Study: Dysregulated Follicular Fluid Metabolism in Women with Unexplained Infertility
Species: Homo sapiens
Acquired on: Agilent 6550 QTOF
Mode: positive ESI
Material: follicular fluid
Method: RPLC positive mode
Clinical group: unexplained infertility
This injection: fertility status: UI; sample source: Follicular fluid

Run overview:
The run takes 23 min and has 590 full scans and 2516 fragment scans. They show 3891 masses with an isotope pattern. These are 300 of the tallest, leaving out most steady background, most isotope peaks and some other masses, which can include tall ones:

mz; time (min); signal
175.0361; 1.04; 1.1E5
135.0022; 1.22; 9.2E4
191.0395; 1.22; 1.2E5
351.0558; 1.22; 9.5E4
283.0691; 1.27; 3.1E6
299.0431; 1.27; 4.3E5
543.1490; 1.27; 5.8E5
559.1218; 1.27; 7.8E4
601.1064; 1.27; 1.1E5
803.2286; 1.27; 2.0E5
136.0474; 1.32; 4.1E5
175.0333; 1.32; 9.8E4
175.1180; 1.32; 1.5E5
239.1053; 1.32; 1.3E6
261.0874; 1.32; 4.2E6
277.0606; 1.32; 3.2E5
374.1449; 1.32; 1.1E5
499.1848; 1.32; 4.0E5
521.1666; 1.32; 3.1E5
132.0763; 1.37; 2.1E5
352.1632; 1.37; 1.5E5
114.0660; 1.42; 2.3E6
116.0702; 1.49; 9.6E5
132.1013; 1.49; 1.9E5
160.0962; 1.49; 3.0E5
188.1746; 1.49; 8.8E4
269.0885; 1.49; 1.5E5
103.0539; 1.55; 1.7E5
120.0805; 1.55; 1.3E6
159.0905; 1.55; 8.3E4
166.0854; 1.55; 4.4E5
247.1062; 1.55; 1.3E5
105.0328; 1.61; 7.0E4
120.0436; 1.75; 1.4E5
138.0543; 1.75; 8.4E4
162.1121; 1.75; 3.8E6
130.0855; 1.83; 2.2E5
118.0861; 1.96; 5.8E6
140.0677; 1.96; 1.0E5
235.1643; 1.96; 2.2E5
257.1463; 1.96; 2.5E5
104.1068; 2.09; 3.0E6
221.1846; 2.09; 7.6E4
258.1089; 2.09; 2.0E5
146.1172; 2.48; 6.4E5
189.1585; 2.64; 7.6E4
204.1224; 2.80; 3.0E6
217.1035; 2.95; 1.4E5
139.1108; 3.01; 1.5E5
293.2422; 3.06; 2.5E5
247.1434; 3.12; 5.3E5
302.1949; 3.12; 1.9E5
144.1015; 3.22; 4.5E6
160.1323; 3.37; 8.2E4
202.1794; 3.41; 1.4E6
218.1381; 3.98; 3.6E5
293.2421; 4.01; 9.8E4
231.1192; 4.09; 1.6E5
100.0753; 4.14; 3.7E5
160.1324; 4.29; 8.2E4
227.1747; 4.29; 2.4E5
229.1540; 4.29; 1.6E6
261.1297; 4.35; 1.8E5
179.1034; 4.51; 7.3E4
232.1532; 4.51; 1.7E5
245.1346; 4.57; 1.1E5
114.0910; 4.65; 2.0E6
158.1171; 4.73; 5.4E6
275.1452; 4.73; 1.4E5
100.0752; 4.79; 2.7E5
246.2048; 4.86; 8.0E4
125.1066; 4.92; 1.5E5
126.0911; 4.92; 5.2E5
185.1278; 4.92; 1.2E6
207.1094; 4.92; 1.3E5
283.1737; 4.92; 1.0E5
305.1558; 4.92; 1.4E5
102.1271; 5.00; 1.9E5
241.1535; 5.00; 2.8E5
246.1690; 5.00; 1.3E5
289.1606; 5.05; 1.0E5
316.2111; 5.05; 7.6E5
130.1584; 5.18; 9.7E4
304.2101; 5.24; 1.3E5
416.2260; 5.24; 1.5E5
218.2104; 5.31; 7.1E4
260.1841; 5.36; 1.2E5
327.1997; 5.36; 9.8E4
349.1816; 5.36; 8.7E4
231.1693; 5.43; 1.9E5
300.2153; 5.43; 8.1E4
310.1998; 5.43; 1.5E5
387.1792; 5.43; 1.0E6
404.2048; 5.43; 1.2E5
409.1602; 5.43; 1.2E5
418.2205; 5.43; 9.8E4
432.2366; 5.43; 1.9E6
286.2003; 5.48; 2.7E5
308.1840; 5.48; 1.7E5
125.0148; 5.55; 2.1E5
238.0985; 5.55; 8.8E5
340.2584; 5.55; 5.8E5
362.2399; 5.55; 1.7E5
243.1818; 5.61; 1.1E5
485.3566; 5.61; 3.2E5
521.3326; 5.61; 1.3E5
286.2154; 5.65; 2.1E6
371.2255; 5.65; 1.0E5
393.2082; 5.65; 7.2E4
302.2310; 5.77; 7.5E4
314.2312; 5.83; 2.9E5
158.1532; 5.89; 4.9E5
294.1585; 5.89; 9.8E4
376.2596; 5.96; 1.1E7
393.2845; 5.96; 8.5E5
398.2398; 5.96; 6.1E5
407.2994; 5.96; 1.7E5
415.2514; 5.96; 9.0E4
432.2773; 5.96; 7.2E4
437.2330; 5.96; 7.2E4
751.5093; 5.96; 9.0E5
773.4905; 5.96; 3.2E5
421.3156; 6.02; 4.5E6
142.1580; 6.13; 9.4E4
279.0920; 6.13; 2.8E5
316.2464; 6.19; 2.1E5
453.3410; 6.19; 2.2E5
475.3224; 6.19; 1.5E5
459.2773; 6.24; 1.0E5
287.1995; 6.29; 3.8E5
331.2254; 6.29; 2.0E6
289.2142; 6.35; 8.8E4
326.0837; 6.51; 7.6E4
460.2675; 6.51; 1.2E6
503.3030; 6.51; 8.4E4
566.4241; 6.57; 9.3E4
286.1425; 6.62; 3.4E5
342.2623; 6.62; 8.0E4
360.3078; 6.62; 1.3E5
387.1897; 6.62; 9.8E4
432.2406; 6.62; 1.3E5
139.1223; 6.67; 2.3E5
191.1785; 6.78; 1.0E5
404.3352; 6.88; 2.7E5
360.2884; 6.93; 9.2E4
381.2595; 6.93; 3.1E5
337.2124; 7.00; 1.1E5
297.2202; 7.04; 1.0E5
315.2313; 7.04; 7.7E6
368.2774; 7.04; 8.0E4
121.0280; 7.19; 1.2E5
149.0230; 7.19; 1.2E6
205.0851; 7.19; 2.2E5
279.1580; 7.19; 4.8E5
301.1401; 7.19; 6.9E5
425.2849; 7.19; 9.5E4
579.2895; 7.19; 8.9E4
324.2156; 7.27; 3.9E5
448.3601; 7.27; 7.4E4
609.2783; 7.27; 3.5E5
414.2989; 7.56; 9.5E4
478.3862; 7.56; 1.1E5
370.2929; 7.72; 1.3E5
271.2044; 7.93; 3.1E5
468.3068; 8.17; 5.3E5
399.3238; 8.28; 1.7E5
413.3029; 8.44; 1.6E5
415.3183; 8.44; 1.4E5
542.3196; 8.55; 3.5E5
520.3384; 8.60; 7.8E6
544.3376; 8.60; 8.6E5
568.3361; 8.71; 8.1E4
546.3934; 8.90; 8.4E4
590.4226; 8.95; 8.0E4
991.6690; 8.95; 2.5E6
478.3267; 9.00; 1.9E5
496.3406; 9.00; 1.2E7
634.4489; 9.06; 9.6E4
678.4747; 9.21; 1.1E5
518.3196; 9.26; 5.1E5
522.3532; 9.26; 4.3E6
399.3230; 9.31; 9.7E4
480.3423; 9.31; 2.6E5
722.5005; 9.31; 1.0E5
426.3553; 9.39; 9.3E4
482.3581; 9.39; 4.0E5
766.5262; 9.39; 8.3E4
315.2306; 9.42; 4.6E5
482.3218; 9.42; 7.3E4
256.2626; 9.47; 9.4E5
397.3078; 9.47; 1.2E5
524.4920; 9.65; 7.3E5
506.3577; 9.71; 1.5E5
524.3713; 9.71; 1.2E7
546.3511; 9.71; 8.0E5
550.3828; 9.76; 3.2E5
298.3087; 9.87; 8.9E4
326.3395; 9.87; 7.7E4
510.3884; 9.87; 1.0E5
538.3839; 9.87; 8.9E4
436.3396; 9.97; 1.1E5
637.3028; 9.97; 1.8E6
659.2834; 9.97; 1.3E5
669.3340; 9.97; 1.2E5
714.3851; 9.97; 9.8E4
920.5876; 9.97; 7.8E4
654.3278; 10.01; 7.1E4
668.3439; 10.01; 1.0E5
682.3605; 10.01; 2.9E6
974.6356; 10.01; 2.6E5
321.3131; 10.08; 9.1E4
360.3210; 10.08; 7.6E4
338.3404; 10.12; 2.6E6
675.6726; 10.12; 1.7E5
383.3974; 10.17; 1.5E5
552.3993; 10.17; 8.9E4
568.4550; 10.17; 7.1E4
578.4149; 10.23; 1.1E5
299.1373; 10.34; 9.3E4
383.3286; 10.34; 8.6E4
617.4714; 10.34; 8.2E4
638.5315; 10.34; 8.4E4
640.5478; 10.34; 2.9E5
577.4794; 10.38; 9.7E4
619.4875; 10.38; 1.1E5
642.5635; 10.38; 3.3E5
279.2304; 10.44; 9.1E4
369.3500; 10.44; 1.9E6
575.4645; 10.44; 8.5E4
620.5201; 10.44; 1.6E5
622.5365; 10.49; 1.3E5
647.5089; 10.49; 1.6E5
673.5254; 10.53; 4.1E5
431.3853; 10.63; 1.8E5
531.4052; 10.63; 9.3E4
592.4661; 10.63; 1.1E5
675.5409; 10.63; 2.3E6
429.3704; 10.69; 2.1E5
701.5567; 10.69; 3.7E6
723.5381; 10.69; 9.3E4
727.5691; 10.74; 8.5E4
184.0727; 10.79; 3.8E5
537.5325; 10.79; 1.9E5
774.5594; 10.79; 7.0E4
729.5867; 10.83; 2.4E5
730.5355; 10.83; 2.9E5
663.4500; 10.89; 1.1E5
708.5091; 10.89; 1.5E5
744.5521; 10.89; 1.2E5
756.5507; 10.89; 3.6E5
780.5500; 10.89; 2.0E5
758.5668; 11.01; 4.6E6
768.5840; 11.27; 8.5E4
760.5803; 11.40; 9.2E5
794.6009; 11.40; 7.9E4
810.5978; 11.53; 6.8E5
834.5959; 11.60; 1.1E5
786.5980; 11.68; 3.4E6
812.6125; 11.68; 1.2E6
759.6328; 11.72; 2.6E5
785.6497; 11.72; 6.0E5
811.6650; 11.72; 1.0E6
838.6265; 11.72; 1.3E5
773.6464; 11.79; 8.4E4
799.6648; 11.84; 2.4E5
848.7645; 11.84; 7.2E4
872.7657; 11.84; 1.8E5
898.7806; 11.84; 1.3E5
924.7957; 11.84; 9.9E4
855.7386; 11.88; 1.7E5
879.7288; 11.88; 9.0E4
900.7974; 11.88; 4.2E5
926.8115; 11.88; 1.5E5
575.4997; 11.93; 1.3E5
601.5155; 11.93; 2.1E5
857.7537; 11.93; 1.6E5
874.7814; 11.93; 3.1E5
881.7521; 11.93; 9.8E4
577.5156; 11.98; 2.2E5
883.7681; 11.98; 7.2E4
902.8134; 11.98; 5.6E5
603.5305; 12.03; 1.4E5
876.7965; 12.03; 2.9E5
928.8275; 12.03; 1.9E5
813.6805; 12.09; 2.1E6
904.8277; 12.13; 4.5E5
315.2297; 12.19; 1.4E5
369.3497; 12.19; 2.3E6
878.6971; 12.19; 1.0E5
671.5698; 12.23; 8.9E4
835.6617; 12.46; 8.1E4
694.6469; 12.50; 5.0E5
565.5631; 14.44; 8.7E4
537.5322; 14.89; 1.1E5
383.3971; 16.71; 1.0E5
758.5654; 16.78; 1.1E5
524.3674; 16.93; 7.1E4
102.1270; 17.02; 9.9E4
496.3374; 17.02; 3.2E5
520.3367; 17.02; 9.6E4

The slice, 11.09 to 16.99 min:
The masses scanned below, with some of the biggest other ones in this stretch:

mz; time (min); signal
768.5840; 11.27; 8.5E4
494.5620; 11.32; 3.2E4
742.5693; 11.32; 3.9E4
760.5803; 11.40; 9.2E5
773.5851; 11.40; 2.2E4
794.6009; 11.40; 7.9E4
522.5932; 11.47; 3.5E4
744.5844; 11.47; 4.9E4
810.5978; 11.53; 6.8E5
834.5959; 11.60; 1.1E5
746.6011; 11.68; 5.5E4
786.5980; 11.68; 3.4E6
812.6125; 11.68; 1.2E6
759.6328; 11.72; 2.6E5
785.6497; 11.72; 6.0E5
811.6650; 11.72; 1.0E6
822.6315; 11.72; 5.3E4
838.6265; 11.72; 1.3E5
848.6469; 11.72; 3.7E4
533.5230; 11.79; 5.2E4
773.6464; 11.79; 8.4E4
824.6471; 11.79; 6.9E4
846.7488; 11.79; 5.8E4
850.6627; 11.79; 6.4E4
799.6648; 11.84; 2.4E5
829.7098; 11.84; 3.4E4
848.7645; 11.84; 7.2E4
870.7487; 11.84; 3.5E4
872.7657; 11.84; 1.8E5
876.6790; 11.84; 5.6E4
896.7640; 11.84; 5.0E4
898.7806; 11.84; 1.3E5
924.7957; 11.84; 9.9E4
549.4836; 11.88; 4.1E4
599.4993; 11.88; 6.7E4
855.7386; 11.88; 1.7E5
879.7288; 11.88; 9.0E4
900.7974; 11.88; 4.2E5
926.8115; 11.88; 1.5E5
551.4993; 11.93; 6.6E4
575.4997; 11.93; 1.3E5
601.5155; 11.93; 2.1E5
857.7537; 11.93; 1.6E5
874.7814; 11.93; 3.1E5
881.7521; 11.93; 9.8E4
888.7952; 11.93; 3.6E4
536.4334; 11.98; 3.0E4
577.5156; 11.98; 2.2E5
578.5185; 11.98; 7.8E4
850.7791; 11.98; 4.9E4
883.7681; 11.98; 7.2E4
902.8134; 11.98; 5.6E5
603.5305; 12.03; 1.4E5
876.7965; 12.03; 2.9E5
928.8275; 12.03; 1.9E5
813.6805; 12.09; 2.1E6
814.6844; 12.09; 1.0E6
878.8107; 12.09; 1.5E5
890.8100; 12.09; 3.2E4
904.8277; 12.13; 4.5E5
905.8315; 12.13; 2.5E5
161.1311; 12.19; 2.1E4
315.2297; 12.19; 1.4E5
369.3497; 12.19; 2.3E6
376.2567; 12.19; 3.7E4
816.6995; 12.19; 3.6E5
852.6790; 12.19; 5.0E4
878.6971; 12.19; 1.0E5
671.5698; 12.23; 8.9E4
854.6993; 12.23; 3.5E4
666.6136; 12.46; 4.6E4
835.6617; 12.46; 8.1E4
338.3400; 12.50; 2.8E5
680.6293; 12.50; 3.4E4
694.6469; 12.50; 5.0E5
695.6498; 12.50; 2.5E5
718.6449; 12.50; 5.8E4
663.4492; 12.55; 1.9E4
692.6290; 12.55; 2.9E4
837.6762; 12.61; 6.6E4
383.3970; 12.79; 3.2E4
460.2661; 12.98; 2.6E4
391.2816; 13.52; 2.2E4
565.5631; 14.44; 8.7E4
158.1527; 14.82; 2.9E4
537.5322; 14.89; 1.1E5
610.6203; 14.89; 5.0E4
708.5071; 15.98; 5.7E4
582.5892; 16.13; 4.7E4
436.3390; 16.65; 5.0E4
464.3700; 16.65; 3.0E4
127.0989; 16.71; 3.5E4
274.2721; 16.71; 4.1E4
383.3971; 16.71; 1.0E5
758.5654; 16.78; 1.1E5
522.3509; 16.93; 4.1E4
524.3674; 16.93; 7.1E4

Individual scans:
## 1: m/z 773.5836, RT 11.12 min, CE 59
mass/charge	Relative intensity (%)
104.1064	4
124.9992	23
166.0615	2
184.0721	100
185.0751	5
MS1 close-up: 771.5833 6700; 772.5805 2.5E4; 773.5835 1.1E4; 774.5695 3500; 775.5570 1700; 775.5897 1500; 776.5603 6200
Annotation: Ion formula probably C43H83NO8P+.

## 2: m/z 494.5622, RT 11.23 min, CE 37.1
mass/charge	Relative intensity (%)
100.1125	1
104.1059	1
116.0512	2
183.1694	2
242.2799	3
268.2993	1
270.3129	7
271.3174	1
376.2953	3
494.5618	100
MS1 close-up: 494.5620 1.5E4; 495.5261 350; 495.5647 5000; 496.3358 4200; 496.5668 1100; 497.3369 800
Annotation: Tentatively Dihexadecyldimethylammonium, CCCCCCCCCCCCCCCC[N+](C)(C)CCCCCCCCCCCCCCCC or a related isomer (C34H72N, [M]+).

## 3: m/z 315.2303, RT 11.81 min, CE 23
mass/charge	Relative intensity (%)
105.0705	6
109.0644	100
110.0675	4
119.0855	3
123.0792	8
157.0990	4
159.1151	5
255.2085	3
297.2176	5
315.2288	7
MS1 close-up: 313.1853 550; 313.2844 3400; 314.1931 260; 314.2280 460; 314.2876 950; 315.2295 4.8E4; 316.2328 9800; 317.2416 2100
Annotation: [M+H]+ of C21H30O2; best candidate, uncertain: progesterone, CC(=O)C1CCC2C3CCC4=CC(=O)CCC4(C)C3CCC12C. Estimated probability 0.58. Likely class: Steroids and steroid derivatives.
Annotated peaks: 315.2288: precursor | 159.1151: C12H15+ | 123.0792: C8H11O+ | 109.0644: C7H9O+
Ranked candidates for C21H30O2 [M+H]+: progesterone, CC(=O)C1CCC2C3CCC4=CC(=O)CCC4(C)C3CCC12C (58%) | C=C1CCC(O)CC1=CC=C1CCCC2(C)C(C(C)=O)CCC12 (8%) | CC(=O)C1CCC2C1CCC1(C)C2CCC2=CC(=O)CCC21C (7%) | CC(C)C12CCC3C(CCC4=CC(=O)CCC43C)C1CCC2=O (4%) | not listed (23%)

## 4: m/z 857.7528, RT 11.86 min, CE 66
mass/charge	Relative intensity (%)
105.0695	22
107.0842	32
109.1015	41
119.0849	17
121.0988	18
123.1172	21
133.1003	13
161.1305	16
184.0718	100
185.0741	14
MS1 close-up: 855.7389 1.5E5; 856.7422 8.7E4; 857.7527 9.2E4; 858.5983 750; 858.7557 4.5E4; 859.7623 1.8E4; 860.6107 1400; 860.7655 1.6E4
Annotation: By mass alone: 133.1003 C10H13+, 119.0849 C9H11+, 105.0695 C8H9+. No confident formula. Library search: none.

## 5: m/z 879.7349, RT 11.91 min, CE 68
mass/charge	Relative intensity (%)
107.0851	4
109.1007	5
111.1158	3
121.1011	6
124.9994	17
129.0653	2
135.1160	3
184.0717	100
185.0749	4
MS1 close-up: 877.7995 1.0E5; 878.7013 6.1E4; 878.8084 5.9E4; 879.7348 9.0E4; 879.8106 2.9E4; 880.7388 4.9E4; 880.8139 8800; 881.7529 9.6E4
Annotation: By mass alone: 121.1011 C9H13+, 109.1007 C8H13+. No confident formula. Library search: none.

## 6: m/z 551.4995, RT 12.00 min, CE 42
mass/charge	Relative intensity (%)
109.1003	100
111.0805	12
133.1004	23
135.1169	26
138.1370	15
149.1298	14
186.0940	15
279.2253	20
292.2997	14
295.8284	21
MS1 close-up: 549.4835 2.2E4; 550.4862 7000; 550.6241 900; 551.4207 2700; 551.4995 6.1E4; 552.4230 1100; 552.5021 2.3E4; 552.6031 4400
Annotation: By mass alone: 133.1004 C10H13+, 109.1003 C8H13+. Formula candidates: C35H67O4+ 0.24. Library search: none.

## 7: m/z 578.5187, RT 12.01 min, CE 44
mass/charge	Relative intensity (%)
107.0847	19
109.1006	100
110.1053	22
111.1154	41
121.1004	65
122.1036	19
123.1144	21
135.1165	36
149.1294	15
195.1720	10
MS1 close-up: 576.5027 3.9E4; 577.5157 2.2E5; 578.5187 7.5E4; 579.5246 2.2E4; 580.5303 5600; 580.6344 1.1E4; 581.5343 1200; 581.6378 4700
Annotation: The ion is C37H69O4+. What was isolated is the M+1 isotope of that ion. Estimated probability 0.96.

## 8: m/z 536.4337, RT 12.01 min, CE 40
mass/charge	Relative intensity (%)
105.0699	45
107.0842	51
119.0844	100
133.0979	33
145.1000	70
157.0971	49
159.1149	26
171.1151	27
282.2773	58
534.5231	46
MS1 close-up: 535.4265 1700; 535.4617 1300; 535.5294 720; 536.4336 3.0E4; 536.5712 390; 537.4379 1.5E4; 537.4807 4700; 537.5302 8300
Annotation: By mass alone: 171.1151 C13H15+, 145.1000 C11H13+, 119.0844 C9H11+, 107.0842 C8H11+, 105.0699 C8H9+. No confident formula. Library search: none.

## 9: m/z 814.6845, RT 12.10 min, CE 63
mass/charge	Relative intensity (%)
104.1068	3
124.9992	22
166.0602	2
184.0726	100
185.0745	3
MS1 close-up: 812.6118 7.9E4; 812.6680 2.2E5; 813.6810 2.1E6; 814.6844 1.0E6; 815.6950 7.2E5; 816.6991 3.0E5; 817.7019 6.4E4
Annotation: [M+H]+ of SM 42:2;O2, C47H93N2O6P. What was isolated is the M+1 isotope of that ion. Estimated probability 0.93.

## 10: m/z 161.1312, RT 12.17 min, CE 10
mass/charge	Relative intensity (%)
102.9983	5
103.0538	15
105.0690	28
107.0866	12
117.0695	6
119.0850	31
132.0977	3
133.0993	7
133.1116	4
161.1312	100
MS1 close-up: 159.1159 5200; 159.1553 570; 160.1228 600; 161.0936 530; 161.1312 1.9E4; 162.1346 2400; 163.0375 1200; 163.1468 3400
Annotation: The ion is C12H17+. This scan alone may not settle the call. Estimated probability 0.96.
Annotated peaks: 161.1312: precursor | 119.0850: C9H11+ loss of C3H6 | 117.0695: C9H9+ loss of C3H8 | 105.0690: C8H9+ loss of C4H8 | 103.0538: C8H7+ loss of C4H10

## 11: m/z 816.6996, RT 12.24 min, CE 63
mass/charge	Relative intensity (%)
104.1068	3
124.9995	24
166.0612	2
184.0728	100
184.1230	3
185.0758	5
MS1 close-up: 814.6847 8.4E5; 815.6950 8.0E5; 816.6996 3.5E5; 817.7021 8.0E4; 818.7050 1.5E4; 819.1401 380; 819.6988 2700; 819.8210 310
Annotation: Likely the lipid SM 42:1;O2 (C47H95N2O6P, [M+H]+). What was isolated is the M+1 isotope of that ion. Estimated probability 0.87.

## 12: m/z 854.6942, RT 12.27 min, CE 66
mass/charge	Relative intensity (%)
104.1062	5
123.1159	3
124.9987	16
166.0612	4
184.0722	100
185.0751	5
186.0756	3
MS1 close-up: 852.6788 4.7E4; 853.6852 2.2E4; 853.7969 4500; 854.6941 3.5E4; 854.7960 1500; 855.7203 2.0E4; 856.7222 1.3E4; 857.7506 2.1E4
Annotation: Lipid: PC O-42:3 (C50H96NO7P, [M+H]+).
Annotated peaks: 184.0722: C5H15NO4P+ | 124.9987: C2H6O4P+ | 104.1062: C5H14NO+

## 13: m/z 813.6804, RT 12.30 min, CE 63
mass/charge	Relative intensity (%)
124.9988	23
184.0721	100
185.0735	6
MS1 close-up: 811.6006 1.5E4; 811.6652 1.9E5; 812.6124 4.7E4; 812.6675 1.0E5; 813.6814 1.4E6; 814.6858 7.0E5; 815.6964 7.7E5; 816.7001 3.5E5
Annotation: [M+H]+ of SM 42:2;O2, C47H93N2O6P. Estimated probability 0.95.
Annotated peaks: 184.0721: C5H15NO4P+ | 124.9988: C2H6O4P+

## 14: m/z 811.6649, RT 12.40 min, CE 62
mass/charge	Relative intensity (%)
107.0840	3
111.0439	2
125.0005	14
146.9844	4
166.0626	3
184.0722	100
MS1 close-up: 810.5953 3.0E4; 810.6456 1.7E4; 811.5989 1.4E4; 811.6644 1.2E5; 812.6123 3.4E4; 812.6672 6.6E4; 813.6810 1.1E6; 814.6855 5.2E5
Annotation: Likely formula C47H91N2O6P ([M+H]+, ion C47H92N2O6P+). Estimated probability 0.94. Likely class: Sphingolipids.
Annotated peaks: 184.0722: C5H15NO4P+

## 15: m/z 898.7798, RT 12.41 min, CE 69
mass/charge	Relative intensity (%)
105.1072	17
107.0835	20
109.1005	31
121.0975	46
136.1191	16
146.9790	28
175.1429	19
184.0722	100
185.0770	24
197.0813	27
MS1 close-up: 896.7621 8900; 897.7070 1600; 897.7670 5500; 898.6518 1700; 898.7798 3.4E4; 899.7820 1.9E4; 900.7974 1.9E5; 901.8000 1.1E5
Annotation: By mass alone: 109.1005 C8H13+. No confident formula. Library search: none.

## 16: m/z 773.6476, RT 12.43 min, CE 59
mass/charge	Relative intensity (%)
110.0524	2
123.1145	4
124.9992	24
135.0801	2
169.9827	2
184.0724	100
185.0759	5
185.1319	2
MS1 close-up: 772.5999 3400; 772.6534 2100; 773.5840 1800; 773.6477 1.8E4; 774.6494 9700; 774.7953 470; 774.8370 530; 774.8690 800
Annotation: [M+H]+ of SM 39:1;O2, C44H89N2O6P (rule-based lipid annotation). Only the total of carbons and double bonds is known.
Annotated peaks: 184.0724: C5H15NO4P+ | 124.9992: C2H6O4P+

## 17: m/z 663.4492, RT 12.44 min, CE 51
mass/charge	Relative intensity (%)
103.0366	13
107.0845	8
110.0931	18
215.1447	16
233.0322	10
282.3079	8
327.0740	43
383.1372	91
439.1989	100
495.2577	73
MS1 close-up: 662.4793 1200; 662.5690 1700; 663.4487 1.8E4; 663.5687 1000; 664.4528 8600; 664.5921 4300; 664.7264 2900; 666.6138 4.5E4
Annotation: Ion formula probably C42H64O4P+. The call may need more than this one scan. Estimated probability 0.70.
Annotated peaks: 439.1989: C26H32O4P+ | 383.1372: C22H24O4P+ | 107.0845: C8H11+
Ranked candidates for C42H63O4P [M+H]+: Tris(2,4-di-tert-butylphenyl)phosphate, CC(C)(C)c1ccc(OP(=O)(Oc2ccc(C(C)(C)C)cc2C(C)(C)C)Oc2ccc(C(C)(C)C)cc2C(C)(C)C)c(C(C)(C)C)c1 (12%) | tris[4-(2,4,4-trimethylpentan-2-yl)phenyl] phosphate, CC(C)(C)CC(C)(C)c1ccc(OP(=O)(Oc2ccc(C(C)(C)CC(C)(C)C)cc2)Oc2ccc(C(C)(C)CC(C)(C)C)cc2)cc1 (3%) | tris(4-octylphenyl) phosphate, CCCCCCCCc1ccc(OP(=O)(Oc2ccc(CCCCCCCC)cc2)Oc2ccc(CCCCCCCC)cc2)cc1 (3%) | tris(3,5-ditert-butylphenyl) phosphate, CC(C)(C)c1cc(OP(=O)(Oc2cc(C(C)(C)C)cc(C(C)(C)C)c2)Oc2cc(C(C)(C)C)cc(C(C)(C)C)c2)cc(C(C)(C)C)c1 (3%) | not listed (79%)

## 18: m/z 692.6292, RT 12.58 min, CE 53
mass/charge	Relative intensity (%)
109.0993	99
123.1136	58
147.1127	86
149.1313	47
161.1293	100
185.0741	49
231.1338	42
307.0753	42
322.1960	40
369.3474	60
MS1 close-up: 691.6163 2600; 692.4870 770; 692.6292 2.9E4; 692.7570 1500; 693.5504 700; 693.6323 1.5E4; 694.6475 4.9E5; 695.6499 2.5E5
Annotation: Level 4: C47H82NO2+.
Annotated peaks: 149.1313: C11H17+

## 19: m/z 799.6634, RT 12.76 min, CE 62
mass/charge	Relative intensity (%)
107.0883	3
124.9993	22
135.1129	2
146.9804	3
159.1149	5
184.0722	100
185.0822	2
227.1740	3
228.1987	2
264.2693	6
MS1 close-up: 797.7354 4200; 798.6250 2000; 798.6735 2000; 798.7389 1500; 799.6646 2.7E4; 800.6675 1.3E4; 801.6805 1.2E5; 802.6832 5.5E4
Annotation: [M+H]+ of SM 41:2;O2, C46H91N2O6P. This scan alone may not settle the call. Estimated probability 0.93.
Annotated peaks: 184.0722: C5H15NO4P+ | 159.1149: C12H15+ | 124.9993: C2H6O4P+

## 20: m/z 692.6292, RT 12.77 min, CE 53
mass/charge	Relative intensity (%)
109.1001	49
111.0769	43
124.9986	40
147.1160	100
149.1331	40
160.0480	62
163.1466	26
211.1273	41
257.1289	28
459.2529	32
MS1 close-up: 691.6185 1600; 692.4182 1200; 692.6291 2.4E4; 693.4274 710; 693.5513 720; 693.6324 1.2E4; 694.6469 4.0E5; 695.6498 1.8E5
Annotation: Ion formula probably C47H82NO2+. Some main peaks are unassigned, so the spectrum may be mixed.

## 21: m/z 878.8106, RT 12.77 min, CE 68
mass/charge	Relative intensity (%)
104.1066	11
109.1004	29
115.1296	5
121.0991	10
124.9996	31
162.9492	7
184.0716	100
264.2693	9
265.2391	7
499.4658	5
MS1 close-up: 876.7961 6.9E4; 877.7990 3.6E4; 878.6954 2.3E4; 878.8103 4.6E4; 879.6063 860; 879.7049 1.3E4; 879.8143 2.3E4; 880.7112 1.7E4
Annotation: By mass alone: 109.1004 C8H13+, 104.1066 C5H14NO+. No confident formula. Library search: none.

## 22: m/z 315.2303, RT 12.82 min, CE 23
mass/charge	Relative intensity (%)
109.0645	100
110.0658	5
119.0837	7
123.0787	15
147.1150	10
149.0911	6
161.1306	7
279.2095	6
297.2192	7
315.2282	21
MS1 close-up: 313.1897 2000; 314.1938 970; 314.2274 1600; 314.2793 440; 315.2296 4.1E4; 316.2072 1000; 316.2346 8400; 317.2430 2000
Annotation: The ion is C21H31O2+. This scan alone may not settle the call. Estimated probability 0.98.
Annotated peaks: 315.2282: precursor | 297.2192: C21H29O+ loss of H2O | 279.2095: C21H27+ loss of 2 H2O | 161.1306: C12H17+ | 147.1150: C11H15+ | 123.0787: C8H11O+ | 109.0645: C7H9O+

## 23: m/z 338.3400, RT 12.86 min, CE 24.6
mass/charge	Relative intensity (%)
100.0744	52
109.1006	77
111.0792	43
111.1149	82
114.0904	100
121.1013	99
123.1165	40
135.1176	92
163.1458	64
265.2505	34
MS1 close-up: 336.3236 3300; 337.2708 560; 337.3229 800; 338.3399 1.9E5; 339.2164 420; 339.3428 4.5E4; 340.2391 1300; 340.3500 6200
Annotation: The ion is C22H44NO+. This scan alone may not settle the call.

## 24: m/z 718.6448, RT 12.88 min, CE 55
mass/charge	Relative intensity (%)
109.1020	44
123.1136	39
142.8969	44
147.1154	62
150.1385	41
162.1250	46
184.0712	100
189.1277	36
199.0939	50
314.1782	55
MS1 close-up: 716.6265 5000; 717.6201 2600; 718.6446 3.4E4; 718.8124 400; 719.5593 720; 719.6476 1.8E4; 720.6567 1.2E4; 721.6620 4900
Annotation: By mass alone: 147.1154 C11H15+. No confident formula. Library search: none.

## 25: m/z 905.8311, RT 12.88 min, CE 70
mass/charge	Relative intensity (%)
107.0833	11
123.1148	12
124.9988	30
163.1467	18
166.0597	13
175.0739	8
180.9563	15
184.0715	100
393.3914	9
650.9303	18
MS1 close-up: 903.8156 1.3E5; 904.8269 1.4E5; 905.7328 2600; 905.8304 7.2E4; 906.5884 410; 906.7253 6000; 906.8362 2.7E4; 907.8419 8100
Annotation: By mass alone: 163.1467 C12H19+. No confident formula. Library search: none.

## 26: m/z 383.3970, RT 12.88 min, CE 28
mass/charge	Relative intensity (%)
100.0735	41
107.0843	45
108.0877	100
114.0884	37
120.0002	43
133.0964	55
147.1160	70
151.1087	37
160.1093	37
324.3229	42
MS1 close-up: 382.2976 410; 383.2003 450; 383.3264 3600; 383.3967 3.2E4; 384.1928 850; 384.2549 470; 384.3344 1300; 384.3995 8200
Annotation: Mass differences fit C3H9N to 324.3229. By mass alone: 147.1160 C11H15+, 133.0964 C5H13N2O2+, 107.0843 C8H11+. No confident formula. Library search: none.

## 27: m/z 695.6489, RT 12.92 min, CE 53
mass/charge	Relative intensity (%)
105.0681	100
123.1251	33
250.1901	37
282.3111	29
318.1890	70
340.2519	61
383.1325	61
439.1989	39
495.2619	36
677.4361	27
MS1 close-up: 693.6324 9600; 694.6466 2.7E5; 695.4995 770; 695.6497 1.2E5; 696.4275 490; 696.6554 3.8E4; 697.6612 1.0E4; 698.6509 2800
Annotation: Ion formula probably C47H84NO2+. What was isolated is the M+1 isotope of that ion.

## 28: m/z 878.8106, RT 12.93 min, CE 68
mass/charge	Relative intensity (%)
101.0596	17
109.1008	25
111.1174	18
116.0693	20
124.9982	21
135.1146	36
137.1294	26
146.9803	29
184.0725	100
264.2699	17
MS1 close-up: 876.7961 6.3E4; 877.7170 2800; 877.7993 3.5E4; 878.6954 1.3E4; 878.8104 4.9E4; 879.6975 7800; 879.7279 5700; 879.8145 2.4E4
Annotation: By mass alone: 116.0693 C5H10NO2+, 109.1008 C8H13+, 101.0596 C5H9O2+. No confident formula. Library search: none.

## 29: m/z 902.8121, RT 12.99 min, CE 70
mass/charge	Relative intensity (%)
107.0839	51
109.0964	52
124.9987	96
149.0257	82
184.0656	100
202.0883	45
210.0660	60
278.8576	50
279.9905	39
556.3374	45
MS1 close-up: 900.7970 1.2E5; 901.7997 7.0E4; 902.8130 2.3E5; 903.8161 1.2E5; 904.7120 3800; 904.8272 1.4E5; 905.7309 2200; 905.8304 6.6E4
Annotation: The ion is C57H108NO6+. Some main peaks are unassigned, so the spectrum may be mixed.

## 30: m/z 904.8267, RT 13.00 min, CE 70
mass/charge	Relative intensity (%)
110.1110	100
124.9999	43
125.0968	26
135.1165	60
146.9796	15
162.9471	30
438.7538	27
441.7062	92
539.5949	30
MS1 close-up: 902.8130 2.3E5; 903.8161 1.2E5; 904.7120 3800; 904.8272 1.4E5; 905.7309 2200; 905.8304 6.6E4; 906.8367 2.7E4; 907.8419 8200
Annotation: Ion formula probably C57H110NO6+. Some main peaks are unassigned, so the spectrum may be mixed.

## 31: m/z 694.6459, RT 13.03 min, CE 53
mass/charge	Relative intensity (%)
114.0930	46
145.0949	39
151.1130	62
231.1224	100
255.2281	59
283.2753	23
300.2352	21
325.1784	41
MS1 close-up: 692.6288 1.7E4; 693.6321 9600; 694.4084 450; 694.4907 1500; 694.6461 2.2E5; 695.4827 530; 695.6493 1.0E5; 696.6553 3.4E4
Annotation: Ion formula probably C47H84NO2+. This scan alone may not settle the call. Some main peaks are unassigned, so the spectrum may be mixed.

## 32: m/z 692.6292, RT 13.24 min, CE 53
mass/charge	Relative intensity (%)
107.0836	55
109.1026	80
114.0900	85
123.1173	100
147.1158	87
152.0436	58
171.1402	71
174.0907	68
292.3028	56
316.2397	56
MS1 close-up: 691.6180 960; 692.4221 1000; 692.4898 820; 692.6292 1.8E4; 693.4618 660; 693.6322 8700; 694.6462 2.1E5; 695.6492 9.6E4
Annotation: By mass alone: 147.1158 C11H15+. No confident formula. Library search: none.

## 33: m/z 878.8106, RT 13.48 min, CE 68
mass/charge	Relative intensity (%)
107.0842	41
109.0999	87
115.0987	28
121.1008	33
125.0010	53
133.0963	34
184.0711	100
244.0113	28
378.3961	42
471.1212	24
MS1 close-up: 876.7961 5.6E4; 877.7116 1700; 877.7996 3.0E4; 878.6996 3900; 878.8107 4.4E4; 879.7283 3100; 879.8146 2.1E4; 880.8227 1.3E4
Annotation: By mass alone: 133.0963 C5H13N2O2+, 121.1008 C9H13+, 109.0999 C8H13+. No confident formula. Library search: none.

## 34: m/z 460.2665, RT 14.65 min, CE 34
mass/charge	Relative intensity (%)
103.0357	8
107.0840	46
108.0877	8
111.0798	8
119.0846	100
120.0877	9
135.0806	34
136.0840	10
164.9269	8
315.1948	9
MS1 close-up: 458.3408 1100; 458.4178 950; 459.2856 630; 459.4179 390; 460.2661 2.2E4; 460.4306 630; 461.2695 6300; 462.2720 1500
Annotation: The ion is C26H38NO6+. Estimated probability 0.95.
Annotated peaks: 315.1948: C20H27O3+ | 135.0806: C9H11O+ | 119.0846: C9H11+ | 111.0798: C7H11O+ | 107.0840: C8H11+

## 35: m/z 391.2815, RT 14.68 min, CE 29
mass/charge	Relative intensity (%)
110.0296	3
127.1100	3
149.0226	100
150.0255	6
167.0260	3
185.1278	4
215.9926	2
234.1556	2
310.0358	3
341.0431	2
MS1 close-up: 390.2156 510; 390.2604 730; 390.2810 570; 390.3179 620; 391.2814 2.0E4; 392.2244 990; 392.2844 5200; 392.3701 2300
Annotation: Ion formula probably C24H39O4+. Estimated probability 0.68.
Annotated peaks: 149.0226: C8H5O3+
Ranked candidates for C24H38O4 [M+H]+: Dioctyl Phthalate, CCCCCCCCOC(=O)c1ccccc1C(=O)OCCCCCCCC (6%) | Diisooctyl phthalate, CC(C)CCCCCOC(=O)c1ccccc1C(=O)OCCCCCC(C)C (3%) | Di-n-2-propylpentylphthalate, CCCC(CCC)COC(=O)c1ccccc1C(=O)OCC(CCC)CCC (3%) | not listed (88%)

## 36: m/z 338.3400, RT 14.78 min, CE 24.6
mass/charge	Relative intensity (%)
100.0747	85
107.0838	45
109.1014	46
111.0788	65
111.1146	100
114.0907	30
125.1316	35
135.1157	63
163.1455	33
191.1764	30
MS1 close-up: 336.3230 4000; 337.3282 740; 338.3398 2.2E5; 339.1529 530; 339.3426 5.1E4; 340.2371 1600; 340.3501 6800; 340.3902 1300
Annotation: The ion is C22H44NO+. This scan alone may not settle the call. Estimated probability 0.97.
Annotated peaks: 135.1157: C10H15+ | 125.1316: C9H17+ | 114.0907: C6H12NO+ | 111.0788: C7H11O+ | 109.1014: C8H13+ | 100.0747: C5H10NO+

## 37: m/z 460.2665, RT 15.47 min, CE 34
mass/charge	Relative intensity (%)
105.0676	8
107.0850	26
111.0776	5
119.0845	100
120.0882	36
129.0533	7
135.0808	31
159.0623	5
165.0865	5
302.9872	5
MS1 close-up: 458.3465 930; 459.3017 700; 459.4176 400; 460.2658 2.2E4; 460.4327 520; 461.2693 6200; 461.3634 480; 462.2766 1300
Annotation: The ion is C26H38NO6+. Estimated probability 0.92.
Annotated peaks: 129.0533: C6H9O3+ | 119.0845: C9H11+ | 107.0850: C8H11+

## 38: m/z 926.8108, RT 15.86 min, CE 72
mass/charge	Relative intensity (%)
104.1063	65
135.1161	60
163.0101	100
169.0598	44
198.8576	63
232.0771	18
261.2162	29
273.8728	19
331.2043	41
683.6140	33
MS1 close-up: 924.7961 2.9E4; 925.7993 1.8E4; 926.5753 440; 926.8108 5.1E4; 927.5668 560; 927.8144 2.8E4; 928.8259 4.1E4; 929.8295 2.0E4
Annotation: The ion is C59H108NO6+. Estimated probability 0.96.
Annotated peaks: 683.6140: C42H83O6+ | 331.2043: C24H27O+ | 135.1161: C10H15+

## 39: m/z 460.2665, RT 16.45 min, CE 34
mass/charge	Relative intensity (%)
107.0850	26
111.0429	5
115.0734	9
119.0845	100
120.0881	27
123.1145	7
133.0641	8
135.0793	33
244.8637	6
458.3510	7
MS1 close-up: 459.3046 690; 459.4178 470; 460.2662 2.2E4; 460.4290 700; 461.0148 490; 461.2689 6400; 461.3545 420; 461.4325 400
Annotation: The ion is C26H38NO6+. Estimated probability 0.95.
Annotated peaks: 135.0793: C9H11O+ | 133.0641: C9H9O+ | 119.0845: C9H11+ | 111.0429: C6H7O2+ | 107.0850: C8H11+

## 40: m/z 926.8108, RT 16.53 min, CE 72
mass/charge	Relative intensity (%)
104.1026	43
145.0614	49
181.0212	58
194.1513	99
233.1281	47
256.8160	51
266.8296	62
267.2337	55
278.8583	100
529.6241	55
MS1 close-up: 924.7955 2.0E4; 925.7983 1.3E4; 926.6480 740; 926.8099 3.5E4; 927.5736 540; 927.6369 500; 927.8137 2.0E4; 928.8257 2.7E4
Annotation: Ion formula probably C59H108NO6+. Some main peaks are unassigned, so the spectrum may be mixed.

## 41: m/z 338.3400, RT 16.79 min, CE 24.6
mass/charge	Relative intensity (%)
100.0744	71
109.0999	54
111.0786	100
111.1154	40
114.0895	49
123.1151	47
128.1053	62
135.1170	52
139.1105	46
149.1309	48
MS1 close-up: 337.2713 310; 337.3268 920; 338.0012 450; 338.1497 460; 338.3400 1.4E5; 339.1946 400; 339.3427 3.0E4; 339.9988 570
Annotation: The ion is C22H44NO+. This scan alone may not settle the call.

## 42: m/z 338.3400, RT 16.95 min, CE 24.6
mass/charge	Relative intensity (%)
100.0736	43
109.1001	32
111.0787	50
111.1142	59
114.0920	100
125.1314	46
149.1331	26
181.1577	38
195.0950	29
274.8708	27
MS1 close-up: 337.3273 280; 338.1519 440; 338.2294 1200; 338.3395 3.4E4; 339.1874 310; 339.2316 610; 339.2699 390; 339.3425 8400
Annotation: The ion is C22H44NO+. This scan alone may not settle the call. Some main peaks are unassigned, so the spectrum may be mixed.

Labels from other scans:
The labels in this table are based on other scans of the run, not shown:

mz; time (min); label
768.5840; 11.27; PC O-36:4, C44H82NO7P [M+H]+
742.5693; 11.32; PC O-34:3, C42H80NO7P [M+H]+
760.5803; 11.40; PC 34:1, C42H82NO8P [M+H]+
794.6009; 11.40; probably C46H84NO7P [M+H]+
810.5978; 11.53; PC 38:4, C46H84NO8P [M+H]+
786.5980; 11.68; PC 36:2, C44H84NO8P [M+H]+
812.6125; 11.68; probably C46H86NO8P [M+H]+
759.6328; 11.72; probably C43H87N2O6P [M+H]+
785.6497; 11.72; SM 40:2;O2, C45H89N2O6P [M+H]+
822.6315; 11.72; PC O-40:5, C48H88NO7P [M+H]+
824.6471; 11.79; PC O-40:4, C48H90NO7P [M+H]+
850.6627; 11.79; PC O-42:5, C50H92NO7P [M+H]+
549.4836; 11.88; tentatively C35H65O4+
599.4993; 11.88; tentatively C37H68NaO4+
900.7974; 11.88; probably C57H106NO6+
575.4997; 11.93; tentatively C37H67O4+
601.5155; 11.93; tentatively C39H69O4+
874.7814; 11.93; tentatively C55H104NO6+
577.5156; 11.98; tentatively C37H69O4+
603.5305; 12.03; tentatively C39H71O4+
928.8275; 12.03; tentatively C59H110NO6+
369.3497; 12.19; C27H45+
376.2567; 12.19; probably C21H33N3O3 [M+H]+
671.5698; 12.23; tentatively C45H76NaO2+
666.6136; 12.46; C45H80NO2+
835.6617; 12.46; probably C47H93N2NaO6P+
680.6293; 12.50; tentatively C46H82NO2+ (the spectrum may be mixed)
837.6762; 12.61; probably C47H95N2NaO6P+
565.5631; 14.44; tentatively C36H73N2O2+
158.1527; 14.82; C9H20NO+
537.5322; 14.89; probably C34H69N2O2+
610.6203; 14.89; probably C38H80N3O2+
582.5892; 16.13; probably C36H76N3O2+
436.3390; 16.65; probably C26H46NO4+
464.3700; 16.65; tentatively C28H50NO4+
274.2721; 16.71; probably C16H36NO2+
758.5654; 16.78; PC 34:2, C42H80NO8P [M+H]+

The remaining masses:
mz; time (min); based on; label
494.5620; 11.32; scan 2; tentatively Dihexadecyldimethylammonium or an isomer, C34H72N [M]+, usually a lab contaminant
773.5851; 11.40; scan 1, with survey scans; probably an isotope peak of 772.5876
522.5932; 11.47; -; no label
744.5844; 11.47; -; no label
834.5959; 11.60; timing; probably [M+Na]+ of the molecule that gives 812.6125 (C46H86NO8P)
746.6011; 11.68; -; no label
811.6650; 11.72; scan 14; probably C47H91N2O6P [M+H]+
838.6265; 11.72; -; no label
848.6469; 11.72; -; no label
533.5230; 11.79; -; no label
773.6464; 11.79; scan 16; SM 39:1;O2, C44H89N2O6P [M+H]+
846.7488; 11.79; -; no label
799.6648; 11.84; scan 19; likely SM 41:2;O2, C46H91N2O6P [M+H]+
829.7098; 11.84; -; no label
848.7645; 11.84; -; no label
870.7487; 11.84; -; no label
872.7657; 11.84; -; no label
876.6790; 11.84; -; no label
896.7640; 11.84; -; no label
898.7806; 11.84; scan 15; no label
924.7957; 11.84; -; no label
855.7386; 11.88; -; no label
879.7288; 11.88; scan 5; no label
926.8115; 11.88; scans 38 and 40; C59H108NO6+
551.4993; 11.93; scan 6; no label
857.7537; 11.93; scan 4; no label
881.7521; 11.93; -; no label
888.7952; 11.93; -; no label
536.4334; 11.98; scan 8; no label
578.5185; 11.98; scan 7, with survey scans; probably an isotope peak of 577.5156
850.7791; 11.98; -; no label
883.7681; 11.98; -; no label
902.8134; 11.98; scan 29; probably C57H108NO6+ (the spectrum may be mixed)
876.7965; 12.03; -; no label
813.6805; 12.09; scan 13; SM 42:2;O2, C47H93N2O6P [M+H]+
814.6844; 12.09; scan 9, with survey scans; probably an isotope peak of 813.6805
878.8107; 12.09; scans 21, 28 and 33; no label
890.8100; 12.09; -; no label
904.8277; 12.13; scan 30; tentatively C57H110NO6+ (the spectrum may be mixed)
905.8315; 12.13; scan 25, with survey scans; probably an isotope peak of 904.8277
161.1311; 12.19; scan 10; probably C12H17+
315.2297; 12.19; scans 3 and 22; tentatively progesterone, C21H30O2 [M+H]+
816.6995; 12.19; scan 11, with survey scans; probably an isotope peak of 815.6956
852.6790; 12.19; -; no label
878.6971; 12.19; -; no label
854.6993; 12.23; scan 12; PC O-42:3, C50H96NO7P [M+H]+
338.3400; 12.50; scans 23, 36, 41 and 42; probably C22H44NO+
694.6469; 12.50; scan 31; tentatively C47H84NO2+ (the spectrum may be mixed)
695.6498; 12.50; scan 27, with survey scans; probably an isotope peak of 694.6469
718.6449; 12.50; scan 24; no label
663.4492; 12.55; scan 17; tentatively C42H64O4P+
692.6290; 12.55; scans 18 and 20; C47H82NO2+
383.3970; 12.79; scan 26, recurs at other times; no label (perhaps background, or a peak's tail)
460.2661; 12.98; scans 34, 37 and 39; C26H38NO6+
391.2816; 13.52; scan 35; tentatively C24H39O4+
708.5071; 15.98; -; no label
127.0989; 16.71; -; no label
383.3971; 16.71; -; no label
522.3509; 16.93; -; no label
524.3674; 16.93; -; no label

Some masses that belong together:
- At 11.68 min, 2 masses probably come from one molecule, C46H86NO8P: 812.6125 [M+H]+ and 834.5959 [M+Na]+.